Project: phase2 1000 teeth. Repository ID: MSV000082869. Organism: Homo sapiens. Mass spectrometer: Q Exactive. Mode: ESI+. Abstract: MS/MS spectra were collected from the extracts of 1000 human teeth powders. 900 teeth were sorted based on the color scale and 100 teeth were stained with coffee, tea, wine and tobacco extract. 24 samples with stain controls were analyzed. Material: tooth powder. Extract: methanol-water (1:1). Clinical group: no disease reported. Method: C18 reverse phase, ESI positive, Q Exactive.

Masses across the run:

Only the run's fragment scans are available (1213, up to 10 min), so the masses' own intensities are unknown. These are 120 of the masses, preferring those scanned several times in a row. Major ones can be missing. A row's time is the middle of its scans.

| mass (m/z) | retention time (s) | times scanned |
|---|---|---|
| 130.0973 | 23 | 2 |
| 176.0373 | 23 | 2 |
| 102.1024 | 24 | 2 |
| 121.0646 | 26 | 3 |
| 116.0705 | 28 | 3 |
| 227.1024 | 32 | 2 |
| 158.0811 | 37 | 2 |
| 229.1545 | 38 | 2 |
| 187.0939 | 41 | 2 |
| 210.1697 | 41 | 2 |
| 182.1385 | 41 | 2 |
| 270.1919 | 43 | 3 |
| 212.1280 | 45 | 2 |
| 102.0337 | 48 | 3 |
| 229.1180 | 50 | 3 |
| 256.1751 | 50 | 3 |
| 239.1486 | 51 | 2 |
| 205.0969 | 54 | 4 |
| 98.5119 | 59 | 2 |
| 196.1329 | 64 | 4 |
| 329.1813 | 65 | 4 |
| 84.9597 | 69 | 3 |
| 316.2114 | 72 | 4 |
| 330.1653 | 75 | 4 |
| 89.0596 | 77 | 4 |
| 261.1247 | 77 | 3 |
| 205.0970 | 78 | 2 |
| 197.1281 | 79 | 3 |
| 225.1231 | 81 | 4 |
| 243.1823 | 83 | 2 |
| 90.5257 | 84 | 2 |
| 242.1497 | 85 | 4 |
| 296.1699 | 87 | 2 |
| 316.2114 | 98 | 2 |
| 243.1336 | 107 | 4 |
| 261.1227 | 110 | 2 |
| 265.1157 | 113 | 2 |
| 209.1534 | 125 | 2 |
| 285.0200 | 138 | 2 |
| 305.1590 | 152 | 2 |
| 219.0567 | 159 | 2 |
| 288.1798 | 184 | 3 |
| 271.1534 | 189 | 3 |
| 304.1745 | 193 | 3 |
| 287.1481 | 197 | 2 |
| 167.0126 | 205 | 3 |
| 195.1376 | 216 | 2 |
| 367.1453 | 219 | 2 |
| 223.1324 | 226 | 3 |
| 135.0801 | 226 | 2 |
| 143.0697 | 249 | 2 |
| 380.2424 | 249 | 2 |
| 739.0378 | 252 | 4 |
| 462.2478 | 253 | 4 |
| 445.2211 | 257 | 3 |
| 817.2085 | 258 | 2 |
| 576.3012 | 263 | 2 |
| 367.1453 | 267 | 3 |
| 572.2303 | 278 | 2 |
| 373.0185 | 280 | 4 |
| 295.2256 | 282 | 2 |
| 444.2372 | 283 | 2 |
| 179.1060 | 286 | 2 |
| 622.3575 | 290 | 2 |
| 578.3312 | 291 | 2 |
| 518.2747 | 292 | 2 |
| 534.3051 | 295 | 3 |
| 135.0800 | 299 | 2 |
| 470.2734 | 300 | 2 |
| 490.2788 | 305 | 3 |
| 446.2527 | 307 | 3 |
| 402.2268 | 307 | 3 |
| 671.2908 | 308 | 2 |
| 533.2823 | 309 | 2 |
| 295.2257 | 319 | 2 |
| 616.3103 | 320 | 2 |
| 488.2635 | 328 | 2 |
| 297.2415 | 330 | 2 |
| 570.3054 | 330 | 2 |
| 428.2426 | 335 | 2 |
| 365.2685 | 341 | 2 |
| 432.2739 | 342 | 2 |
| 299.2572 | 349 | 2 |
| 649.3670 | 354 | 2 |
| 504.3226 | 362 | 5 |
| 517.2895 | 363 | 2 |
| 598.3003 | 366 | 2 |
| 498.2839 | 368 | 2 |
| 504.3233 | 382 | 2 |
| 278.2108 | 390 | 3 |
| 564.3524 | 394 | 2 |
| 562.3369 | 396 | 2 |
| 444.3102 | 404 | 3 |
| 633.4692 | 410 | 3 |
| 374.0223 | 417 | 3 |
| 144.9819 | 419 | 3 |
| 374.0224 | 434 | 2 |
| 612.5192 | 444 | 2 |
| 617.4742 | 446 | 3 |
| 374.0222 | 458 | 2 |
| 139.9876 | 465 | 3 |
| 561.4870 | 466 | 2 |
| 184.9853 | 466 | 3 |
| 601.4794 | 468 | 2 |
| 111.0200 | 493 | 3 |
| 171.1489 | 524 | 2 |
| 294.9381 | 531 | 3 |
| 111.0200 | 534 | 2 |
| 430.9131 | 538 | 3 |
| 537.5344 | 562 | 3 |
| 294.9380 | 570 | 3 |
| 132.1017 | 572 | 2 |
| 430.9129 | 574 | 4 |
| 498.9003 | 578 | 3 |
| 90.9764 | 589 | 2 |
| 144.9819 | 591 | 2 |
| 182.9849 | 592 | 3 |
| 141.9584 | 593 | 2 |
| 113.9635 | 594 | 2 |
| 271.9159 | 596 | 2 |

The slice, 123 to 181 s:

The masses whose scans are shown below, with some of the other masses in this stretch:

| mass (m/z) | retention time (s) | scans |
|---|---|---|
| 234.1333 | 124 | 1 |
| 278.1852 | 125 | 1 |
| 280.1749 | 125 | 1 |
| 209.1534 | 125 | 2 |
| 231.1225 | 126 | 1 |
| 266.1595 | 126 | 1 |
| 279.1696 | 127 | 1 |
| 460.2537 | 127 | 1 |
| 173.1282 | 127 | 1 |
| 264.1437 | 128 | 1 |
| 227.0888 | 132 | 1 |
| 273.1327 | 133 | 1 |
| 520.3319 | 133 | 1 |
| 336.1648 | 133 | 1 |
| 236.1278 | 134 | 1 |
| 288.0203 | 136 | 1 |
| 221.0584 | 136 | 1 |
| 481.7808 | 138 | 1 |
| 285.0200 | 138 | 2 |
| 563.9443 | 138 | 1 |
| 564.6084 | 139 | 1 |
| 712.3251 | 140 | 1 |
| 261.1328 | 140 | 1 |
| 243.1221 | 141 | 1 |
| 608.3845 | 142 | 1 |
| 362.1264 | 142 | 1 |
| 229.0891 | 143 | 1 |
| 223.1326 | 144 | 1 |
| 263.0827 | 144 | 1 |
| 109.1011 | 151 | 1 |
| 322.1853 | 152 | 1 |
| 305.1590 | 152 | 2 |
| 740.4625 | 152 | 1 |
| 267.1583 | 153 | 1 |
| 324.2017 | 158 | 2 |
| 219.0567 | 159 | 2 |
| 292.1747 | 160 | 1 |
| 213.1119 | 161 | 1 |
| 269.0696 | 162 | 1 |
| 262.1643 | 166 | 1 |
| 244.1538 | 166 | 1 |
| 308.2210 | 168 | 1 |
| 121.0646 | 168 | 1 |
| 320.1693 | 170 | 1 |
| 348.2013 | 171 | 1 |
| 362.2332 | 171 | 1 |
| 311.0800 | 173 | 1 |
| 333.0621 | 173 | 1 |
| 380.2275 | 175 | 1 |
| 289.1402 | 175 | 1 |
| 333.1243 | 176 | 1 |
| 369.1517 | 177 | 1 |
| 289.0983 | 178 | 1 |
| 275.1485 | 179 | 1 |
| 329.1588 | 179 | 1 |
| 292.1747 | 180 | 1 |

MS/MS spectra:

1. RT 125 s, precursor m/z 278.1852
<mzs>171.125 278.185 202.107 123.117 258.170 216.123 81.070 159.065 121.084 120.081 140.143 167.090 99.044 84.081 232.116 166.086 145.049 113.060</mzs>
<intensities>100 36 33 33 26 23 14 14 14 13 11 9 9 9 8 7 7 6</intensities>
By mass alone: 140.143 C9H18N+, 123.117 C9H15+, 120.081 C8H10N+, 113.060 C6H9O2+, 99.044 C5H7O2+, 84.081 C5H10N+, 81.070 C6H9+.

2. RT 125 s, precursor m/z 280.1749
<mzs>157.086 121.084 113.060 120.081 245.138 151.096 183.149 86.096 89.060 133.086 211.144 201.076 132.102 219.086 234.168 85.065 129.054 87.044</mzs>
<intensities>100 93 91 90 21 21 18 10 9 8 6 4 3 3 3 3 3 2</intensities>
Ion formula C12H26NO6+; adduct and structure open.
Assigned peaks:
m/z 245.138 C12H21O5+ loss of H2O + NH3
m/z 151.096 C6H15O4+
m/z 133.086 C6H13O3+
m/z 113.060 C6H9O2+
m/z 89.060 C4H9O2+

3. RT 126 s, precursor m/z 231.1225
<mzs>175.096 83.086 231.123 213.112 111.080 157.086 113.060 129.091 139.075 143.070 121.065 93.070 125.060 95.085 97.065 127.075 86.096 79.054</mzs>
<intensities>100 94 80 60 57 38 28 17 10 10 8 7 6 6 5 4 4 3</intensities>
Ion formula C11H19O5+; adduct and structure open.
Assigned peaks:
m/z 231.123 precursor
m/z 213.112 C11H17O4+ loss of H2O
m/z 175.096 C8H15O4+ loss of C3H4O
m/z 157.086 C8H13O3+ loss of C3H6O2
m/z 143.070 C7H11O3+ loss of C4H8O2
m/z 139.075 C8H11O2+ loss of C3H8O3
m/z 129.091 C7H13O2+
m/z 127.075 C7H11O2+
m/z 125.060 C7H9O2+
m/z 121.065 C8H9O+
m/z 113.060 C6H9O2+
m/z 111.080 C7H11O+
m/z 97.065 C6H9O+
m/z 95.085 C7H11+
m/z 93.070 C7H9+
m/z 83.086 C6H11+

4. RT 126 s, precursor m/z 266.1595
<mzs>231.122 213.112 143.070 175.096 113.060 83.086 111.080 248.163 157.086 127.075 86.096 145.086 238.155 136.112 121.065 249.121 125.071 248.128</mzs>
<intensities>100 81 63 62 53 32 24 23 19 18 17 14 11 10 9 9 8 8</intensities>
A weak lead: MG 8:1;O2, C11H20O6, [M+NH4]+.
Assigned peaks:
m/z 231.122 C11H19O5+ loss of H2O + NH3
m/z 213.112 C11H17O4+ loss of 2 H2O + NH3
m/z 175.096 C8H15O4+ loss of C3H9NO2
m/z 157.086 C8H13O3+
m/z 145.086 C7H13O3+
m/z 143.070 C7H11O3+
m/z 127.075 C7H11O2+
m/z 121.065 C8H9O+
m/z 113.060 C6H9O2+
m/z 111.080 C7H11O+
m/z 83.086 C6H11+

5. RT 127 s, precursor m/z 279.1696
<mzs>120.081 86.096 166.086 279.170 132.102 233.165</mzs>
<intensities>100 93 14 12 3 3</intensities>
Tentatively H-Leu-Phe-OH, CC(C)CC(N)C(=O)NC(Cc1ccccc1)C(=O)O or a related isomer (C15H22N2O3, [M+H]+). Likely class: Carboxylic acids and derivatives.
Assigned peaks:
m/z 279.170 precursor
m/z 166.086 C9H12NO2+
m/z 120.081 C8H10N+
m/z 86.096 C5H12N+

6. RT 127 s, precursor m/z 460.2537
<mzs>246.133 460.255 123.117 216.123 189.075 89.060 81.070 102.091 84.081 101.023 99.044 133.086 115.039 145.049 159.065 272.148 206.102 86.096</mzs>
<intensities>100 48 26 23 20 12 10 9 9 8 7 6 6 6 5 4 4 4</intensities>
Likely formula C22H37NO9 ([M+H]+, ion C22H38NO9+).
Assigned peaks:
m/z 460.255 precursor
m/z 272.148 C13H22NO5+
m/z 246.133 C11H20NO5+
m/z 216.123 C10H18NO4+
m/z 206.102 C8H16NO5+
m/z 189.075 C8H13O5+
m/z 159.065 C7H11O4+
m/z 145.049 C6H9O4+
m/z 133.086 C6H13O3+
m/z 123.117 C9H15+
m/z 115.039 C5H7O3+
m/z 102.091 C5H12NO+
m/z 101.023 C4H5O3+
m/z 99.044 C5H7O2+
m/z 89.060 C4H9O2+
m/z 84.081 C5H10N+
m/z 81.070 C6H9+
Possible structures for C22H37NO9 [M+H]+ (probability):
COC(=O)CCC(=O)OC1CC(C)(C)N(CCOC(=O)CCC(=O)OCCO)C(C)(C)C1 (in silico), p=20%
other, p=80%

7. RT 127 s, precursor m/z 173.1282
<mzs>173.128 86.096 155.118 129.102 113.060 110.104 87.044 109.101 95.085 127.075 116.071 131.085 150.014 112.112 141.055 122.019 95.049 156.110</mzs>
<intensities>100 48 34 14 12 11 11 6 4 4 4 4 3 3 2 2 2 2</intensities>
Likely formula C8H16N2O2 ([M+H]+, ion C8H17N2O2+).
Assigned peaks:
m/z 173.128 precursor
m/z 155.118 C8H15N2O+ loss of H2O
m/z 129.102 C6H13N2O+ loss of C2H4O
m/z 127.075 C7H11O2+ loss of CH6N2
m/z 116.071 C5H10NO2+ loss of C3H7N
m/z 113.060 C6H9O2+ loss of C2H8N2
m/z 112.112 C7H14N+ loss of CH3NO2
m/z 95.085 C7H11+ loss of CH6N2O2
m/z 95.049 C6H7O+
m/z 87.044 C4H7O2+ loss of C4H10N2
m/z 86.096 C5H12N+ loss of C3H5NO2

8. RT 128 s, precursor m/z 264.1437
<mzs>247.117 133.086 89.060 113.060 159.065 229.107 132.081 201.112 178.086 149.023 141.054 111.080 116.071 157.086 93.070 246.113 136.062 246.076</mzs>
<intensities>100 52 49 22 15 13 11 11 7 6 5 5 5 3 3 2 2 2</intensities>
Ion formula C11H22NO6+; adduct and structure open.
Assigned peaks:
m/z 247.117 C11H19O6+ loss of NH3
m/z 229.107 C11H17O5+ loss of H2O + NH3
m/z 201.112 C10H17O4+ loss of CH5NO2
m/z 178.086 C10H12NO2+
m/z 159.065 C7H11O4+
m/z 141.054 C7H9O3+
m/z 133.086 C6H13O3+
m/z 113.060 C6H9O2+
m/z 111.080 C7H11O+
m/z 89.060 C4H9O2+

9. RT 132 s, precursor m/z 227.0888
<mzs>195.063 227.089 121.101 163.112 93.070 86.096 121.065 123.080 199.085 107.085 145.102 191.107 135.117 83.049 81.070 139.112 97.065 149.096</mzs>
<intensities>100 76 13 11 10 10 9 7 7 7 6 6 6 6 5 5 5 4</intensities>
Ion formula probably C9H16NaO5+. This scan alone may not settle the call.
Assigned peaks:
m/z 227.089 precursor
m/z 195.063 C8H12NaO4+ loss of CH4O
m/z 123.080 C8H11O+
m/z 121.065 C8H9O+
m/z 107.085 C8H11+
m/z 97.065 C6H9O+
m/z 93.070 C7H9+
m/z 83.049 C5H7O+
m/z 81.070 C6H9+

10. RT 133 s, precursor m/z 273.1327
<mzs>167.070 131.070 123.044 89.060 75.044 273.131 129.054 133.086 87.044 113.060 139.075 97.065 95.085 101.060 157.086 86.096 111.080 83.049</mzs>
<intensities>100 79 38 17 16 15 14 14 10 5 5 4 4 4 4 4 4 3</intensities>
Ion formula probably C13H21O6+.
Assigned peaks:
m/z 273.131 precursor
m/z 167.070 C9H11O3+
m/z 157.086 C8H13O3+
m/z 139.075 C8H11O2+
m/z 133.086 C6H13O3+
m/z 131.070 C6H11O3+
m/z 129.054 C6H9O3+
m/z 123.044 C7H7O2+
m/z 113.060 C6H9O2+
m/z 101.060 C5H9O2+
m/z 97.065 C6H9O+
m/z 95.085 C7H11+
m/z 89.060 C4H9O2+
m/z 87.044 C4H7O2+
m/z 75.044 C3H7O2+

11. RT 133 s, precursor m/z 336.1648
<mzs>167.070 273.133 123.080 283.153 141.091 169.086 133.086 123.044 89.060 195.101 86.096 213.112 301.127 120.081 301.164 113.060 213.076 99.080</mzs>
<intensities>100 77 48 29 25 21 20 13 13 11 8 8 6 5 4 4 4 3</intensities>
Likely formula C14H22O8 ([M+NH4]+, ion C14H26NO8+).
Assigned peaks:
m/z 301.127 C14H21O7+ loss of H2O + NH3
m/z 273.133 C13H21O6+ loss of CH5NO2
m/z 213.112 C11H17O4+
m/z 195.101 C11H15O3+
m/z 169.086 C9H13O3+
m/z 167.070 C9H11O3+
m/z 141.091 C8H13O2+
m/z 133.086 C6H13O3+
m/z 123.080 C8H11O+
m/z 123.044 C7H7O2+
m/z 89.060 C4H9O2+

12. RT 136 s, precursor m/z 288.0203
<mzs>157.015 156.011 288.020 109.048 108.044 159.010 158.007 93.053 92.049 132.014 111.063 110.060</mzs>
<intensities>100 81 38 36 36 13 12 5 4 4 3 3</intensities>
[M+H]+ of C10H10ClN3O3S, probably Cc1onc(NS(=O)(=O)c2ccc(N)cc2)c1Cl.
Assigned peaks:
m/z 288.020 precursor
m/z 159.010 C6H7O3S+
m/z 156.011 C6H6NO2S+ (piece *S(=O)(=O)c1ccc(N)cc1)
m/z 108.044 C6H6NO+
m/z 92.049 C6H6N+ (piece *c1ccc(N)cc1)
Possible structures for C10H10ClN3O3S [M+H]+ (probability):
Cc1onc(NS(=O)(=O)c2ccc(N)cc2)c1Cl, p=73%
other, p=27%

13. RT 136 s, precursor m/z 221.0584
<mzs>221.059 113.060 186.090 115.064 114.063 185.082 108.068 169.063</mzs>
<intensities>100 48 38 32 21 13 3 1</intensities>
Ion formula probably C10H10ClN4+.

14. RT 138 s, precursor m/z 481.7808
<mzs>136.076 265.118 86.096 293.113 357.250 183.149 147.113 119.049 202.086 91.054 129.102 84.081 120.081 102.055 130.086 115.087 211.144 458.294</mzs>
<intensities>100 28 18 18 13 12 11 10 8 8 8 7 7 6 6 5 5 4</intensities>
By mass alone: 147.113 C6H15N2O2+, 136.076 C8H10NO+, 130.086 C6H12NO2+, 129.102 C6H13N2O+, 120.081 C8H10N+, 102.055 C4H8NO2+, 91.054 C7H7+, 86.096 C5H12N+, 84.081 C5H10N+. Commonly read as 136.076 (tyrosine immonium), 86.096 (leucine or isoleucine immonium), though other structures fit.

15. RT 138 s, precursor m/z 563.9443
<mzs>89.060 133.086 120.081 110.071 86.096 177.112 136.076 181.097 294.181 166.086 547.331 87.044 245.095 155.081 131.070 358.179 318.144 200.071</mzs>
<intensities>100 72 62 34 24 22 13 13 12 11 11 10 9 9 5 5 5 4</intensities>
By mass alone: 155.081 C7H11N2O2+, 136.076 C8H10NO+, 133.086 C6H13O3+, 120.081 C8H10N+, 110.071 C5H8N3+, 89.060 C4H9O2+, 87.044 C4H7O2+, 86.096 C5H12N+. Commonly read as 133.086 (polyethylene glycol unit), 120.081 (phenylalanine immonium), 110.071 (histidine immonium), though other structures fit.

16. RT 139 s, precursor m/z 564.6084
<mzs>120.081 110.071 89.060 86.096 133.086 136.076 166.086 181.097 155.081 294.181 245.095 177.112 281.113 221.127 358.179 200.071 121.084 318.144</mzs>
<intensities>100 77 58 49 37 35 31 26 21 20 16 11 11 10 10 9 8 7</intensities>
By mass alone: 155.081 C7H11N2O2+, 136.076 C8H10NO+, 133.086 C6H13O3+, 120.081 C8H10N+, 110.071 C5H8N3+, 89.060 C4H9O2+, 86.096 C5H12N+. Commonly read as 136.076 (tyrosine immonium), 133.086 (polyethylene glycol unit), 120.081 (phenylalanine immonium), though other structures fit.

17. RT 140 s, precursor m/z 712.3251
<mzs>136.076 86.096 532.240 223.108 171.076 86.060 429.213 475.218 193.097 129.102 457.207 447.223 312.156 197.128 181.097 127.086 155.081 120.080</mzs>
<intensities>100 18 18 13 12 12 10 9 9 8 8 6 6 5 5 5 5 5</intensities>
Likely formula C34H45N7O10 ([M+H]+, ion C34H46N7O10+).
Assigned peaks:
m/z 532.240 C25H34N5O8+
m/z 475.218 C23H31N4O7+
m/z 223.108 C11H15N2O3+
m/z 197.128 C10H17N2O2+
m/z 193.097 C10H13N2O2+
m/z 181.097 C9H13N2O2+
m/z 171.076 C7H11N2O3+
m/z 155.081 C7H11N2O2+
m/z 136.076 C8H10NO+
m/z 129.102 C6H13N2O+
m/z 127.086 C6H11N2O+
m/z 120.080 C8H10N+
m/z 86.096 C5H12N+
m/z 86.060 C4H8NO+
Possible structures for C34H45N7O10 [M+H]+ (probability):
CC(C)CC(NC(=O)C1CCC(=O)N1)C(=O)NC(CO)C(=O)NC(Cc1ccc(O)cc1)C(=O)NCC(=O)NC(Cc1ccc(O)cc1)C(N)=O (in silico), p=11%
CCC(C)C(NC(=O)C1CCC(=O)N1)C(=O)NC(CO)C(=O)NC(Cc1ccc(O)cc1)C(=O)NCC(=O)NC(Cc1ccc(O)cc1)C(N)=O (in silico), p=3%
other, p=86%

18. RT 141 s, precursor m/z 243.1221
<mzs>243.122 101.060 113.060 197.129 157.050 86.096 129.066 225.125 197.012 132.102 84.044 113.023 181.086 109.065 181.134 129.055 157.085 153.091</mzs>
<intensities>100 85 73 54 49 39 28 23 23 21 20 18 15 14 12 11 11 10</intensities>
By mass alone: 132.102 C6H14NO2+, 129.055 C6H9O3+, 113.060 C6H9O2+, 113.023 C5H5O3+, 109.065 C7H9O+, 101.060 C5H9O2+, 86.096 C5H12N+, 84.044 C4H6NO+. Commonly read as 86.096 (leucine or isoleucine immonium), 84.044 (glutamate or glutamine fragment), though other structures fit.

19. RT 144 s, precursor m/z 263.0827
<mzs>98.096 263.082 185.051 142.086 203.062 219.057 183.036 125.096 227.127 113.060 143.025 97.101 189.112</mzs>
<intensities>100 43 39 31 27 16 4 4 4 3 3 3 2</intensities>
Losses from the precursor: C2H4O2 to 203.062. By mass alone: 142.086 C7H12NO2+, 98.096 C6H12N+.

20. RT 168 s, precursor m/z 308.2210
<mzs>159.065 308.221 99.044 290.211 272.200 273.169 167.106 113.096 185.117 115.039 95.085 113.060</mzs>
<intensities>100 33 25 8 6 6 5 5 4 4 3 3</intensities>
Ion formula probably C18H30NO3+. Some main peaks are unassigned, so the spectrum may be mixed.

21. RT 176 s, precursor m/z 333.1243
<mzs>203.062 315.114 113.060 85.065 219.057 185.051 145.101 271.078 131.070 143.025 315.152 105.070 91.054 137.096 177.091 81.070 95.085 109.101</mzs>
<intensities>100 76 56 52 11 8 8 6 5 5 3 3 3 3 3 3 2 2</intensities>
Likely formula C18H21O4P ([M+H]+, ion C18H22O4P+). Likely class: Benzene and substituted derivatives.
Assigned peaks:
m/z 315.114 C18H20O3P+ loss of H2O
m/z 145.101 C11H13+
m/z 85.065 C5H9O+

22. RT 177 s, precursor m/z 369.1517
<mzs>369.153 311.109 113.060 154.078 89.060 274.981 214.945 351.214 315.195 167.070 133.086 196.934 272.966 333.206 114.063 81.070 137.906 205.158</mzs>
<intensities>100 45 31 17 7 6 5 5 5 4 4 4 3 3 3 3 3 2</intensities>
Ion formula probably C16H26NaO8+.
Assigned peaks:
m/z 369.153 precursor
m/z 311.109 C13H20NaO7+ loss of C3H6O
m/z 205.158 C14H21O+
m/z 167.070 C9H11O3+
m/z 154.078 C12H10+•
m/z 133.086 C6H13O3+
m/z 113.060 C6H9O2+
m/z 89.060 C4H9O2+
m/z 81.070 C6H9+

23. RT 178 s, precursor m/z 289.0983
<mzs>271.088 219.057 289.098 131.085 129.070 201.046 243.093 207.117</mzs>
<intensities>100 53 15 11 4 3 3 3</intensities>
Likely formula C16H17O3P ([M+H]+, ion C16H18O3P+).
Assigned peaks:
m/z 289.098 precursor
m/z 131.085 C10H11+
Possible structures for C16H17O3P [M+H]+ (probability):
3-diphenylphosphoryl-2-methylpropanoic acid, CC(CP(=O)(c1ccccc1)c1ccccc1)C(=O)O, p=17%
2-diphenylphosphorylbutanoic acid, CCC(C(=O)O)P(=O)(c1ccccc1)c1ccccc1, p=12%
2-diphenylphosphoryl-1-[(2S)-oxiran-2-yl]ethanol, O=P(CC(O)C1CO1)(c1ccccc1)c1ccccc1, p=8%
4-diphenylphosphorylbut-3-ene-1,2-diol, O=P(C=CC(O)CO)(c1ccccc1)c1ccccc1, p=7%
other, p=56%

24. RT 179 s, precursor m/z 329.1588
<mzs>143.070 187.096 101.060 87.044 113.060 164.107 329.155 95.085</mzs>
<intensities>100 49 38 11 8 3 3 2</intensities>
Ion formula probably C16H25O7+. This ion alone may not settle the call.
Assigned peaks:
m/z 329.155 precursor
m/z 187.096 C9H15O4+
m/z 143.070 C7H11O3+
m/z 113.060 C6H9O2+
m/z 101.060 C5H9O2+
m/z 87.044 C4H7O2+

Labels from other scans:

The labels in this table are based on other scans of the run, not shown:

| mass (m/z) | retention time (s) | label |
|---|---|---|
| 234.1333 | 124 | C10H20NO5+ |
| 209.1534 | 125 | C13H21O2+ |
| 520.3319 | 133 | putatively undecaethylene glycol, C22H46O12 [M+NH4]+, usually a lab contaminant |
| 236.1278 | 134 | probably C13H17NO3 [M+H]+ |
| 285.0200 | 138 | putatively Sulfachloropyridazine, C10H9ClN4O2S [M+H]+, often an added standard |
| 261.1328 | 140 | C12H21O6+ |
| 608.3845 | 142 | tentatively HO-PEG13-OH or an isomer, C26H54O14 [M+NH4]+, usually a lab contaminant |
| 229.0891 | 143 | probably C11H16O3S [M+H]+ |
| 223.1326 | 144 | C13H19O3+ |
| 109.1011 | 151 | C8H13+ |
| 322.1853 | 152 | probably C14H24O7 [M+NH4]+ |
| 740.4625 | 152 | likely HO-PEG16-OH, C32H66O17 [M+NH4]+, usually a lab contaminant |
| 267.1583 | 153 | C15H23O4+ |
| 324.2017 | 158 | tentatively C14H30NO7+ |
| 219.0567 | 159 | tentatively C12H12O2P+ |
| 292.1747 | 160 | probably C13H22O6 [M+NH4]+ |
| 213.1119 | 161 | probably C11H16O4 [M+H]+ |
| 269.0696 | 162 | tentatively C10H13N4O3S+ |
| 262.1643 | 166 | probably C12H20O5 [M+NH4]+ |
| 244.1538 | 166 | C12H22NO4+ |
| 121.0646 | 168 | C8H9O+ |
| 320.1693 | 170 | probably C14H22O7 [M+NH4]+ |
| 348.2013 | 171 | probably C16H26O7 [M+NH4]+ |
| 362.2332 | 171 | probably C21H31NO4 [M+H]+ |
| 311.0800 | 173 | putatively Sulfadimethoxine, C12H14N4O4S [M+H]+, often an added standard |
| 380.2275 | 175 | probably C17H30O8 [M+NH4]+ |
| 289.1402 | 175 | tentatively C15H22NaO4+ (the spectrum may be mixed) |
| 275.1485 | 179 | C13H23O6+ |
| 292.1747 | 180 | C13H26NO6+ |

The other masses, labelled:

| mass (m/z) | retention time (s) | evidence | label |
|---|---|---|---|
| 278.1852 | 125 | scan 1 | unknown |
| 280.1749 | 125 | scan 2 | C12H26NO6+ |
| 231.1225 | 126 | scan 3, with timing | probably [M+H-H2O]+ of the molecule that gives 266.1595 (tentatively MG 8:1;O2) |
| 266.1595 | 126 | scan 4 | tentatively MG 8:1;O2, C11H20O6 [M+NH4]+ |
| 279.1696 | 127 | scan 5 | tentatively H-Leu-Phe-OH or an isomer, C15H22N2O3 [M+H]+ |
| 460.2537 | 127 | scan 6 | probably C22H37NO9 [M+H]+ |
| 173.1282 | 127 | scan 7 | probably C8H16N2O2 [M+H]+ |
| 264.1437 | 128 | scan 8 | C11H22NO6+ |
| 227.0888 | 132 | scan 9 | tentatively C9H16NaO5+ |
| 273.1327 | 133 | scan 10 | tentatively C13H21O6+ |
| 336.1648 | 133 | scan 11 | probably C14H22O8 [M+NH4]+ |
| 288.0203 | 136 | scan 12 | likely Cc1onc(NS(=O)(=O)c2ccc(N)cc2)c1Cl, C10H10ClN3O3S [M+H]+, often an added standard |
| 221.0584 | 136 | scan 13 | tentatively C10H10ClN4+ |
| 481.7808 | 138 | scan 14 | unknown |
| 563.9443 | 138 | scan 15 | unknown |
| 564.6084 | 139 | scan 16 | unknown |
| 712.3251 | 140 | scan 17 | probably C34H45N7O10 [M+H]+ |
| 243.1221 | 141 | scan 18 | unknown |
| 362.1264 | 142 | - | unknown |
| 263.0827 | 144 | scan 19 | unknown |
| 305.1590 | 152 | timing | probably [M+H]+ of the molecule that gives 322.1853 (C14H24O7) |
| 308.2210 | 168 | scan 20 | tentatively C18H30NO3+ (the spectrum may be mixed) |
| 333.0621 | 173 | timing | probably [M+Na]+ of the molecule that gives 311.0800 (putatively Sulfadimethoxine), often an added standard |
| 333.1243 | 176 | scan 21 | probably C18H21O4P [M+H]+ |
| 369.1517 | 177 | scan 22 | tentatively C16H26NaO8+ |
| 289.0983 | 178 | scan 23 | probably C16H17O3P [M+H]+ |
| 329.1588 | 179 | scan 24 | tentatively C16H25O7+ |

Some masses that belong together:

- At 126 s, 2 masses probably come from one molecule, tentatively MG 8:1;O2 (C11H20O6): 266.1595 [M+NH4]+ and 231.1225 [M+H-H2O]+.
- At 152 s, 2 masses probably come from one molecule, C14H24O7: 322.1853 [M+NH4]+ and 305.1590 [M+H]+.
- At 173 s, 2 masses probably come from one molecule, putatively Sulfadimethoxine (C12H14N4O4S), often an added standard: 311.0800 [M+H]+ and 333.0621 [M+Na]+.